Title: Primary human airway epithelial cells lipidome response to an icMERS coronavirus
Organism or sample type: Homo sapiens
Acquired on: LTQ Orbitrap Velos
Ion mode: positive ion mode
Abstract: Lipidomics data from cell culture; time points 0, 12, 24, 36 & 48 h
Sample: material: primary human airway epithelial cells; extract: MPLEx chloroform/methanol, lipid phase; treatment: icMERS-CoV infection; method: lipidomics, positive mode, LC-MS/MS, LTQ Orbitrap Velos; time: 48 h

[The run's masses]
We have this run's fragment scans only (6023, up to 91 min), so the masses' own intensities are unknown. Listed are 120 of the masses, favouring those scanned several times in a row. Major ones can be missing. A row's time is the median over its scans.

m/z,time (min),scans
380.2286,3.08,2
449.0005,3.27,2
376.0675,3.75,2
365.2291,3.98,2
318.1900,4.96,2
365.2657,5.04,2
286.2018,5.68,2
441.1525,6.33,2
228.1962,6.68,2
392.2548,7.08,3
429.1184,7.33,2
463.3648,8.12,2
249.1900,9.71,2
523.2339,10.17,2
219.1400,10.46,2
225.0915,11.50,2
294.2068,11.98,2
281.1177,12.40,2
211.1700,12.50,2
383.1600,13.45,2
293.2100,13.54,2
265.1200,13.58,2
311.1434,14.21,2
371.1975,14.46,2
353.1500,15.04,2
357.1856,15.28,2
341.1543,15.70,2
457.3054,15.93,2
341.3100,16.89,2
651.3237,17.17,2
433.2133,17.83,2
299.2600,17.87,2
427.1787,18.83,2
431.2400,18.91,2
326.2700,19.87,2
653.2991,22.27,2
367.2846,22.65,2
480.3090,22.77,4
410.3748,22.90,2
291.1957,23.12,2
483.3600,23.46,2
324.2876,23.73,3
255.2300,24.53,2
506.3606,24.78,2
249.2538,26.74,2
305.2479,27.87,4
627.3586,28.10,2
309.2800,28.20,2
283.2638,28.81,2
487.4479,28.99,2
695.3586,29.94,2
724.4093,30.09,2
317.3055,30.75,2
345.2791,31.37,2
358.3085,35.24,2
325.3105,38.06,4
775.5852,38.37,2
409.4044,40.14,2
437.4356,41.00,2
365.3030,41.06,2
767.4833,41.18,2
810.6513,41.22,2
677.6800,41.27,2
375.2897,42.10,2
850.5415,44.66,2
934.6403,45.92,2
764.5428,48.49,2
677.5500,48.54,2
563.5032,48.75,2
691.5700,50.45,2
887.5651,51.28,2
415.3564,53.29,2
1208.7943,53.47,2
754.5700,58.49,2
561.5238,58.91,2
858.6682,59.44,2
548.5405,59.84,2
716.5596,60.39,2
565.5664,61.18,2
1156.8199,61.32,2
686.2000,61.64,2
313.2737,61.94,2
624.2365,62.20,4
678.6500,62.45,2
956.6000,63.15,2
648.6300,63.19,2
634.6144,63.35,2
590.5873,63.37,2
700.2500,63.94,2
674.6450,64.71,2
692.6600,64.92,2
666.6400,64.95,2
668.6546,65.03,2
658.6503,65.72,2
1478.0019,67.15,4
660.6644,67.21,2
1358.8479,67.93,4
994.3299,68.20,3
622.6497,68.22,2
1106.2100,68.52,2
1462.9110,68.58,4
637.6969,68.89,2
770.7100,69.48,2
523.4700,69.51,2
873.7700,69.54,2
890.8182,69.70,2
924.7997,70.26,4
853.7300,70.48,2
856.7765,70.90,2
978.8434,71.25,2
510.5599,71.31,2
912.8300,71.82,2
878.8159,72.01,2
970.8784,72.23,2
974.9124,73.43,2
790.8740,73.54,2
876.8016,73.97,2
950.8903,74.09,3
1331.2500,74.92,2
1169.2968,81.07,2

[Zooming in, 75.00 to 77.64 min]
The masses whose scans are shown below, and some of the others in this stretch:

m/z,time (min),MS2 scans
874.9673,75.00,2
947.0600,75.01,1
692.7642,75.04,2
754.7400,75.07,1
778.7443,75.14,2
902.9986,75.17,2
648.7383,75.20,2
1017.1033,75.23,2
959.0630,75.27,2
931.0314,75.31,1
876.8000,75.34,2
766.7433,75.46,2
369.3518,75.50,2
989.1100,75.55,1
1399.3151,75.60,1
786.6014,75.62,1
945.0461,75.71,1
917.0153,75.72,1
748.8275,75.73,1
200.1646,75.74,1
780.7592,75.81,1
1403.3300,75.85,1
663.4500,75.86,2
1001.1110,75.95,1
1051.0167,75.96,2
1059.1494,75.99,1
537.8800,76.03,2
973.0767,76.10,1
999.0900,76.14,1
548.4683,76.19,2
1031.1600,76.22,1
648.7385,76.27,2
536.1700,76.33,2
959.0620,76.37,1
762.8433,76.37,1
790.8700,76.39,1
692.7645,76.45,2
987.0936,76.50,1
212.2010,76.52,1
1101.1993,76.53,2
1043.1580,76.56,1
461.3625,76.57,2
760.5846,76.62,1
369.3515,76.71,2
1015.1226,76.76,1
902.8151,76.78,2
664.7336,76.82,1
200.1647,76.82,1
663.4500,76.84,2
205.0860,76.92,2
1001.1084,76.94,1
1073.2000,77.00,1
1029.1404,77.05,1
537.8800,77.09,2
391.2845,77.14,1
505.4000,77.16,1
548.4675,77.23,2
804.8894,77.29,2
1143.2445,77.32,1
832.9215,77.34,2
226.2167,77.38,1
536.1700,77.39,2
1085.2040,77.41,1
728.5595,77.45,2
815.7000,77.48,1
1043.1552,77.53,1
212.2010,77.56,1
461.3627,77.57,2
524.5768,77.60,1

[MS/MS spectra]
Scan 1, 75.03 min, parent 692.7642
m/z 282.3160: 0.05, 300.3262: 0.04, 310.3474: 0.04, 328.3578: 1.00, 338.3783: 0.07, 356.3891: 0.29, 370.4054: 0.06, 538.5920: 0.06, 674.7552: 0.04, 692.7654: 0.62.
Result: Level 4: C47H98NO+.
Peaks:
- 282.3160 C19H40N+
- 328.3578 C21H46NO+
- 338.3783 C23H48N+
- 356.3891 C23H50NO+
- 370.4054 C24H52NO+
- 538.5920 C36H76NO+ (loss of C11H22)
- 674.7552 C47H96N+ (loss of H2O)
- 692.7654 C47H98NO+ (precursor)

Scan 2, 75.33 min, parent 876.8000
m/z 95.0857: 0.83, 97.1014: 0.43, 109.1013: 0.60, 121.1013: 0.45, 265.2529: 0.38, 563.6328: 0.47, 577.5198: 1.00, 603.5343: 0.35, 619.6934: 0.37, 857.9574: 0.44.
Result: Composition C55H106NO6+; not identified further. Confidence 0.99. Class: Glycerolipids.
Peaks:
- 95.0857 C7H11+
- 97.1014 C7H13+
- 109.1013 C8H13+
- 121.1013 C9H13+
- 265.2529 C18H33O+
- 577.5198 C37H69O4+
- 603.5343 C39H71O4+

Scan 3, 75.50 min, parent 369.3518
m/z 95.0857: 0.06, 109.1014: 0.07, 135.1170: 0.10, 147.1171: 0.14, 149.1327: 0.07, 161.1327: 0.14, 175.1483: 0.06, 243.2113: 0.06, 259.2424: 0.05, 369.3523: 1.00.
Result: Composition C27H45+; not identified further. Confidence 1.00.
Peaks:
- 95.0857 C7H11+
- 109.1014 C8H13+
- 135.1170 C10H15+
- 147.1171 C11H15+
- 149.1327 C11H17+
- 161.1327 C12H17+
- 175.1483 C13H19+ (loss of C14H26)
- 243.2113 C18H27+ (loss of C9H18)
- 259.2424 C19H31+ (loss of C8H14)
- 369.3523 C27H45+ (precursor)

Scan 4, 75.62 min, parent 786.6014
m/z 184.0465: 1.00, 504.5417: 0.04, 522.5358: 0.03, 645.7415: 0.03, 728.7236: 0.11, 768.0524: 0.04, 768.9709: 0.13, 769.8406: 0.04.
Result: Best ion formula, uncertain: C44H85NO8P+.

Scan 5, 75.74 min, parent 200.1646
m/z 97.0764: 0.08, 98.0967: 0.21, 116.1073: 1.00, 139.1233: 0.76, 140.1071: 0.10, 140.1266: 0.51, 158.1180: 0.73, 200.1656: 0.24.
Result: Likely formula C11H21NO2 ([M+H]+, ion C11H22NO2+). Confidence 0.74.
Peaks:
- 98.0967 C6H12N+ (loss of C5H10O2)
- 116.1073 C6H14NO+ (loss of C5H8O)
- 140.1071 C8H14NO+ (loss of C3H8O)
- 158.1180 C8H16NO2+ (loss of C3H6)
- 200.1656 C11H22NO2+ (precursor)

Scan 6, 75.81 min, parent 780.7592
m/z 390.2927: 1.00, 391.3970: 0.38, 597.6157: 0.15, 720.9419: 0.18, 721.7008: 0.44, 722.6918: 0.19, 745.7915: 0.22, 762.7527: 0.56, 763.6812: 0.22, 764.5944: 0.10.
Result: Best ion formula, uncertain: C53H98NO2+.

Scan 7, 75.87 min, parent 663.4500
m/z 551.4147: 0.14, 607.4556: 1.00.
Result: Composition C42H64O4P+; not identified further. This scan alone may not settle the call. Much of the strong signal is not assigned to this ion.

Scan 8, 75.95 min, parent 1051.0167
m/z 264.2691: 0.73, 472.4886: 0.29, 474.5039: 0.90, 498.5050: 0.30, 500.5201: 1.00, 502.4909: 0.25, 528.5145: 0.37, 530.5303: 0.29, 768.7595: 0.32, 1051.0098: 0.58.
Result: No confident match or formula.

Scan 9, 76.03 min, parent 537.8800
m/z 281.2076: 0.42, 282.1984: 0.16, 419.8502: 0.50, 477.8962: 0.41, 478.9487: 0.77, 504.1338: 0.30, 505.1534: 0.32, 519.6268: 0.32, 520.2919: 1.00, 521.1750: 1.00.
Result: Likely inorganic or metal-containing ion. This scan alone may not settle the call. Confidence 0.78.

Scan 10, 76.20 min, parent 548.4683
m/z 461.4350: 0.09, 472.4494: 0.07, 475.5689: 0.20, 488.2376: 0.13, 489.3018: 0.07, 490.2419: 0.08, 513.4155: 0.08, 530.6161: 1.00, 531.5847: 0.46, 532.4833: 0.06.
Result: Best ion formula, uncertain: C34H62NO4+. This scan alone may not settle the call. Much of the strong signal is not assigned to this ion.

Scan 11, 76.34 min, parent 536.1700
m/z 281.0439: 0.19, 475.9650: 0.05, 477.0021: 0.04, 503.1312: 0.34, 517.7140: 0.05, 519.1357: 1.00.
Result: Likely siloxane background ion. This scan alone may not settle the call. Confidence 0.93.

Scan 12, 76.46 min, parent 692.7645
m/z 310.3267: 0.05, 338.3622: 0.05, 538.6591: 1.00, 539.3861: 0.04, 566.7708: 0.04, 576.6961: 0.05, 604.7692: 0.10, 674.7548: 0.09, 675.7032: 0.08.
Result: Likely inorganic or metal-containing ion. This scan alone may not settle the call. Confidence 0.78.

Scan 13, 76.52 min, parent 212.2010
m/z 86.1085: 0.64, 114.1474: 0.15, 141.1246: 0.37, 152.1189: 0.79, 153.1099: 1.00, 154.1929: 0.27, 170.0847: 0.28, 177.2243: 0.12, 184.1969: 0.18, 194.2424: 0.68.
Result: Best ion formula, uncertain: C13H26NO+. Much of the strong signal is not assigned to this ion.

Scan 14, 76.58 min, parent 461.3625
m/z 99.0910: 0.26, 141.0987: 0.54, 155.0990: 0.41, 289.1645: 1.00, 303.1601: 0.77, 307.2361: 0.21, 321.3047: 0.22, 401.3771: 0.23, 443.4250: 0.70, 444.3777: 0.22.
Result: Composition C29H49O4+; not identified further. This scan alone may not settle the call. Much of the strong signal is not assigned to this ion.

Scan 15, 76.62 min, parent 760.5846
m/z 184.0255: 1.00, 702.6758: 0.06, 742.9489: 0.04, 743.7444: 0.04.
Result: Best ion formula, uncertain: C42H83NO8P+. This scan alone may not settle the call.

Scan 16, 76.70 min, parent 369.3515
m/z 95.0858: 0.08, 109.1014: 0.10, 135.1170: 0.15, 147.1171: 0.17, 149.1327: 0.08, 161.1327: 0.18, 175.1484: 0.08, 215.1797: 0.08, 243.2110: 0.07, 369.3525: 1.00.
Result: Composition C27H45+; not identified further. Confidence 1.00. Class: Steroids and steroid derivatives.
Peaks:
- 95.0858 C7H11+
- 109.1014 C8H13+
- 135.1170 C10H15+
- 147.1171 C11H15+
- 149.1327 C11H17+
- 161.1327 C12H17+
- 175.1484 C13H19+ (loss of C14H26)
- 215.1797 C16H23+ (loss of C11H22)
- 243.2110 C18H27+ (loss of C9H18)
- 369.3525 C27H45+ (precursor)

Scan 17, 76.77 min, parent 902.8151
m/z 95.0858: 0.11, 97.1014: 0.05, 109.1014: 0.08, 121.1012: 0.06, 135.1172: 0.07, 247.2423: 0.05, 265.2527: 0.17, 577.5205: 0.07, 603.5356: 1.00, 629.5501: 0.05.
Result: [M+NH4]+ of TG 54:3, C57H104O6 (rule-based lipid annotation). Sum composition; the individual chains are not resolved.
Peaks:
- 95.0858 C7H11+
- 97.1014 C7H13+
- 109.1014 C8H13+
- 121.1012 C9H13+
- 135.1172 C10H15+
- 247.2423 C18H31+
- 265.2527 C18H33O+
- 577.5205 C37H69O4+
- 603.5356 C39H71O4+
- 629.5501 C41H73O4+

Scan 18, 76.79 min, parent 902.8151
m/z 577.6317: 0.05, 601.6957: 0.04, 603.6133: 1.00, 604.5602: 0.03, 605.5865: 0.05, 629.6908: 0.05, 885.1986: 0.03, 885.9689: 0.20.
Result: Best ion formula, uncertain: C57H108NO6+.

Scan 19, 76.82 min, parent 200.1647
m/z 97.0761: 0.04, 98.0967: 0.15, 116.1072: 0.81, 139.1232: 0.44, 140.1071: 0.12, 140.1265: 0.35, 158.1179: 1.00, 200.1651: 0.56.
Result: Likely formula C11H21NO2 ([M+H]+, ion C11H22NO2+). Confidence 0.74.
Peaks:
- 98.0967 C6H12N+ (loss of C5H10O2)
- 116.1072 C6H14NO+ (loss of C5H8O)
- 140.1071 C8H14NO+ (loss of C3H8O)
- 158.1179 C8H16NO2+ (loss of C3H6)
- 200.1651 C11H22NO2+ (precursor)

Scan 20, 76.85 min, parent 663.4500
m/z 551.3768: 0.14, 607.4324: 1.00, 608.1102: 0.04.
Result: Composition C42H64O4P+; not identified further. This scan alone may not settle the call.

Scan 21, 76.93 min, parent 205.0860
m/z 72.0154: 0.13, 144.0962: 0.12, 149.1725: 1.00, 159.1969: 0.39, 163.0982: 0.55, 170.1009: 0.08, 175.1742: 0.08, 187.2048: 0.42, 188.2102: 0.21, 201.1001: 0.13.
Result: Best ion formula, uncertain: C12H13O3+. This scan alone may not settle the call. Much of the strong signal is not assigned to this ion.

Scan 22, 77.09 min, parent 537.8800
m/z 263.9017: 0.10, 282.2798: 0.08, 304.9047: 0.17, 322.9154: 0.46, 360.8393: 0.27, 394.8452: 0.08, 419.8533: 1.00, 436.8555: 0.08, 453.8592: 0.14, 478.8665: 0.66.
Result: Likely inorganic or metal-containing ion. Confidence 0.80.

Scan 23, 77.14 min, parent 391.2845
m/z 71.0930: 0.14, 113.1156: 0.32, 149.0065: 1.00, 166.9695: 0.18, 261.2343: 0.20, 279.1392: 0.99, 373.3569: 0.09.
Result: Best ion formula, uncertain: C24H39O4+. This scan alone may not settle the call. Much of the strong signal is not assigned to this ion.

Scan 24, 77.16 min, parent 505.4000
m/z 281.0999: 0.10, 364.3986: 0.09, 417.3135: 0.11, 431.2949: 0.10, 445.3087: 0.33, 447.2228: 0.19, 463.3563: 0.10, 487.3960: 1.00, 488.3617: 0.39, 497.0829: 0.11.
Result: Best ion formula, uncertain: C30H53N2O4+.

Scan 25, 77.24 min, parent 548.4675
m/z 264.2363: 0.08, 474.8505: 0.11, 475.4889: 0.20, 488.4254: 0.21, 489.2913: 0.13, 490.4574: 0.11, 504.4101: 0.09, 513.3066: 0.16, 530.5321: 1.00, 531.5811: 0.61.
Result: Best ion formula, uncertain: C34H62NO4+. This scan alone may not settle the call.

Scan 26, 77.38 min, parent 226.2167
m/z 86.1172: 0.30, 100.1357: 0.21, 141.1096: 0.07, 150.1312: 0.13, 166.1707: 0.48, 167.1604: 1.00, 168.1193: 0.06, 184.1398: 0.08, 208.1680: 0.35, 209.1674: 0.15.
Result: Best ion formula, uncertain: C14H28NO+. This scan alone may not settle the call. Much of the strong signal is not assigned to this ion.

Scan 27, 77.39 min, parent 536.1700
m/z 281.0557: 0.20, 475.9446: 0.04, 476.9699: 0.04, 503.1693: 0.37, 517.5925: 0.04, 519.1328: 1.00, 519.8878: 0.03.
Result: Likely siloxane background ion. This scan alone may not settle the call. Confidence 0.93.

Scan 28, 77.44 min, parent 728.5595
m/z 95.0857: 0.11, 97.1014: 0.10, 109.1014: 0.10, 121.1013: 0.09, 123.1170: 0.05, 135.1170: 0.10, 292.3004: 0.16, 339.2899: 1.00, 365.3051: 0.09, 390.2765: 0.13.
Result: Likely formula C41H78NO7P ([M+H]+, ion C41H79NO7P+). Confidence 0.96.
Peaks:
- 95.0857 C7H11+
- 97.1014 C7H13+
- 109.1014 C8H13+
- 121.1013 C9H13+
- 123.1170 C9H15+
- 135.1170 C10H15+
- 292.3004 C20H38N+
- 339.2899 C21H39O3+
- 365.3051 C23H41O3+
- 390.2765 C20H41NO4P+

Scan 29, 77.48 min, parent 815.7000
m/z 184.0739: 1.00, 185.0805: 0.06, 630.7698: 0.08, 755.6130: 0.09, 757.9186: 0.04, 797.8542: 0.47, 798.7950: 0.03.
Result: Fragments are those of a sphingomyelin. Mass fits SM 42:1;O2, C47H95N2O6P, as [M+H]+.
Peaks:
- 184.0739 C5H15NO4P+

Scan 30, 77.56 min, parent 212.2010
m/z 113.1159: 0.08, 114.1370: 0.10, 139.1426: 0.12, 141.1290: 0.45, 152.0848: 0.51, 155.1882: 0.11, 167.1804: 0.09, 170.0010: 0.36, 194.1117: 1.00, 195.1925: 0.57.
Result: Best ion formula, uncertain: C13H26NO+. Much of the strong signal is not assigned to this ion.

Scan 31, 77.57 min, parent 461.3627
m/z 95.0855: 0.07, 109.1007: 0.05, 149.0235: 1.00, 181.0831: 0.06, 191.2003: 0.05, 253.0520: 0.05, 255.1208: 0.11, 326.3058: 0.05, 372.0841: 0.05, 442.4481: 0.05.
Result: Likely formula C29H48O4 ([M+H]+, ion C29H49O4+). Confidence 0.75. Class: Benzene and substituted derivatives. This scan alone may not settle the call.
Structure candidates for C29H48O4 [M+H]+, most likely first:
- 1-O-decyl 2-O-undecyl benzene-1,2-dicarboxylate, CCCCCCCCCCCOC(=O)c1ccccc1C(=O)OCCCCCCCCCC 0.15
- 2-henicosoxycarbonylbenzoic acid, CCCCCCCCCCCCCCCCCCCCCOC(=O)c1ccccc1C(=O)O 0.05
- not listed 0.80
Peaks:
- 95.0855 C7H11+
- 109.1007 C8H13+
- 149.0235 C8H5O3+

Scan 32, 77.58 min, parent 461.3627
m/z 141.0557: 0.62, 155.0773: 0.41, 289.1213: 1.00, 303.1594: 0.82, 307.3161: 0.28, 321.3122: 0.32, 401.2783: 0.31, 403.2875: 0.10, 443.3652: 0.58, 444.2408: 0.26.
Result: Best ion formula, uncertain: C29H49O4+. This scan alone may not settle the call. Much of the strong signal is not assigned to this ion.

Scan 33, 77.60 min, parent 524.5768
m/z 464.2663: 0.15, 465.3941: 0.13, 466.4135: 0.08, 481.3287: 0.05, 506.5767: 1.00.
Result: Best ion formula, uncertain: C35H74NO+.

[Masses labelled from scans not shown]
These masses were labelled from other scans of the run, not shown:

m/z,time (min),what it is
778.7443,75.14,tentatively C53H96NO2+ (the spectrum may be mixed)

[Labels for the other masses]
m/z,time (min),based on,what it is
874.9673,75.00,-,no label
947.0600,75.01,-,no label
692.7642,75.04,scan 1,C47H98NO+
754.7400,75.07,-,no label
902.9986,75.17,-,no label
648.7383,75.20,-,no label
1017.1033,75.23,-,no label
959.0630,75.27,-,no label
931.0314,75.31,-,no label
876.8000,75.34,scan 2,C55H106NO6+
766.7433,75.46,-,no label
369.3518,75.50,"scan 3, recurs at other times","C27H45+ (perhaps background, or a peak's tail)"
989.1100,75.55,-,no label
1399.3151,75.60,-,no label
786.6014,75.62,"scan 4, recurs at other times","tentatively C44H85NO8P+ (perhaps background, or a peak's tail)"
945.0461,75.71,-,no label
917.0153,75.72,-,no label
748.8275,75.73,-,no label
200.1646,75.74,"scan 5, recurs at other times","probably C11H21NO2 [M+H]+ (perhaps background, or a peak's tail)"
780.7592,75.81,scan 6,tentatively C53H98NO2+
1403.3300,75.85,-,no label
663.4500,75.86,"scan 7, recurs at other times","probably C42H64O4P+ (the spectrum may be mixed) (perhaps background, or a peak's tail)"
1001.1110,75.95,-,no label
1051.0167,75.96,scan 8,no label
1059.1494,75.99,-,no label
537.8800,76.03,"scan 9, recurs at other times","probably an inorganic or metal-containing ion (perhaps background, or a peak's tail)"
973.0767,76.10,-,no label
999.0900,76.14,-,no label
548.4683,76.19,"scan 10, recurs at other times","tentatively C34H62NO4+ (the spectrum may be mixed) (perhaps background, or a peak's tail)"
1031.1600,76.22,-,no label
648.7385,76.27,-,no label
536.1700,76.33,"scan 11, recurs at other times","probably a siloxane background ion (perhaps background, or a peak's tail)"
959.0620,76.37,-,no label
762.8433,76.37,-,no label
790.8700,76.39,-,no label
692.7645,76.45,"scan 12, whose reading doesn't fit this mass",no label
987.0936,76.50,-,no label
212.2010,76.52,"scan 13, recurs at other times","tentatively C13H26NO+ (the spectrum may be mixed) (perhaps background, or a peak's tail)"
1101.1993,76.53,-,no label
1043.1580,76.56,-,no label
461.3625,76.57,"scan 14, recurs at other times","probably C29H49O4+ (the spectrum may be mixed) (perhaps background, or a peak's tail)"
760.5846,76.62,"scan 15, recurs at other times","tentatively C42H83NO8P+ (perhaps background, or a peak's tail)"
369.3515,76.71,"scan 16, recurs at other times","C27H45+ (perhaps background, or a peak's tail)"
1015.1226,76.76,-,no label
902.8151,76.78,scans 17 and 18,"TG 54:3, C57H104O6 [M+NH4]+"
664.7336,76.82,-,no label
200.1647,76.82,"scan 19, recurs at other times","probably C11H21NO2 [M+H]+ (perhaps background, or a peak's tail)"
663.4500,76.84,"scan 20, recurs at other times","probably C42H64O4P+ (perhaps background, or a peak's tail)"
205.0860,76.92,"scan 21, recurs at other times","tentatively C12H13O3+ (the spectrum may be mixed) (perhaps background, or a peak's tail)"
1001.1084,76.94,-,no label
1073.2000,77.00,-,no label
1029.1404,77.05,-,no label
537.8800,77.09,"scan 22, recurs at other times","probably an inorganic or metal-containing ion (perhaps background, or a peak's tail)"
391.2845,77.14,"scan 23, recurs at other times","tentatively C24H39O4+ (the spectrum may be mixed) (perhaps background, or a peak's tail)"
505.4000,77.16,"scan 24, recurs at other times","tentatively C30H53N2O4+ (perhaps background, or a peak's tail)"
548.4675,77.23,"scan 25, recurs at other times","tentatively C34H62NO4+ (perhaps background, or a peak's tail)"
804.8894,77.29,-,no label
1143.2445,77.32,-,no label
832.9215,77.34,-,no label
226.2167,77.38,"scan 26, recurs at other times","tentatively C14H28NO+ (the spectrum may be mixed) (perhaps background, or a peak's tail)"
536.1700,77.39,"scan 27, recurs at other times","probably a siloxane background ion (perhaps background, or a peak's tail)"
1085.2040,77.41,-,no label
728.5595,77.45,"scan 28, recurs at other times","probably C41H78NO7P [M+H]+ (perhaps background, or a peak's tail)"
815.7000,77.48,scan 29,"SM 42:1;O2, C47H95N2O6P [M+H]+"
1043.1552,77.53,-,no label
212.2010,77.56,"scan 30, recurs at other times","tentatively C13H26NO+ (the spectrum may be mixed) (perhaps background, or a peak's tail)"
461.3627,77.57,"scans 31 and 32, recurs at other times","probably C29H48O4 [M+H]+ (perhaps background, or a peak's tail)"
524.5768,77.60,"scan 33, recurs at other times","tentatively C35H74NO+ (perhaps background, or a peak's tail)"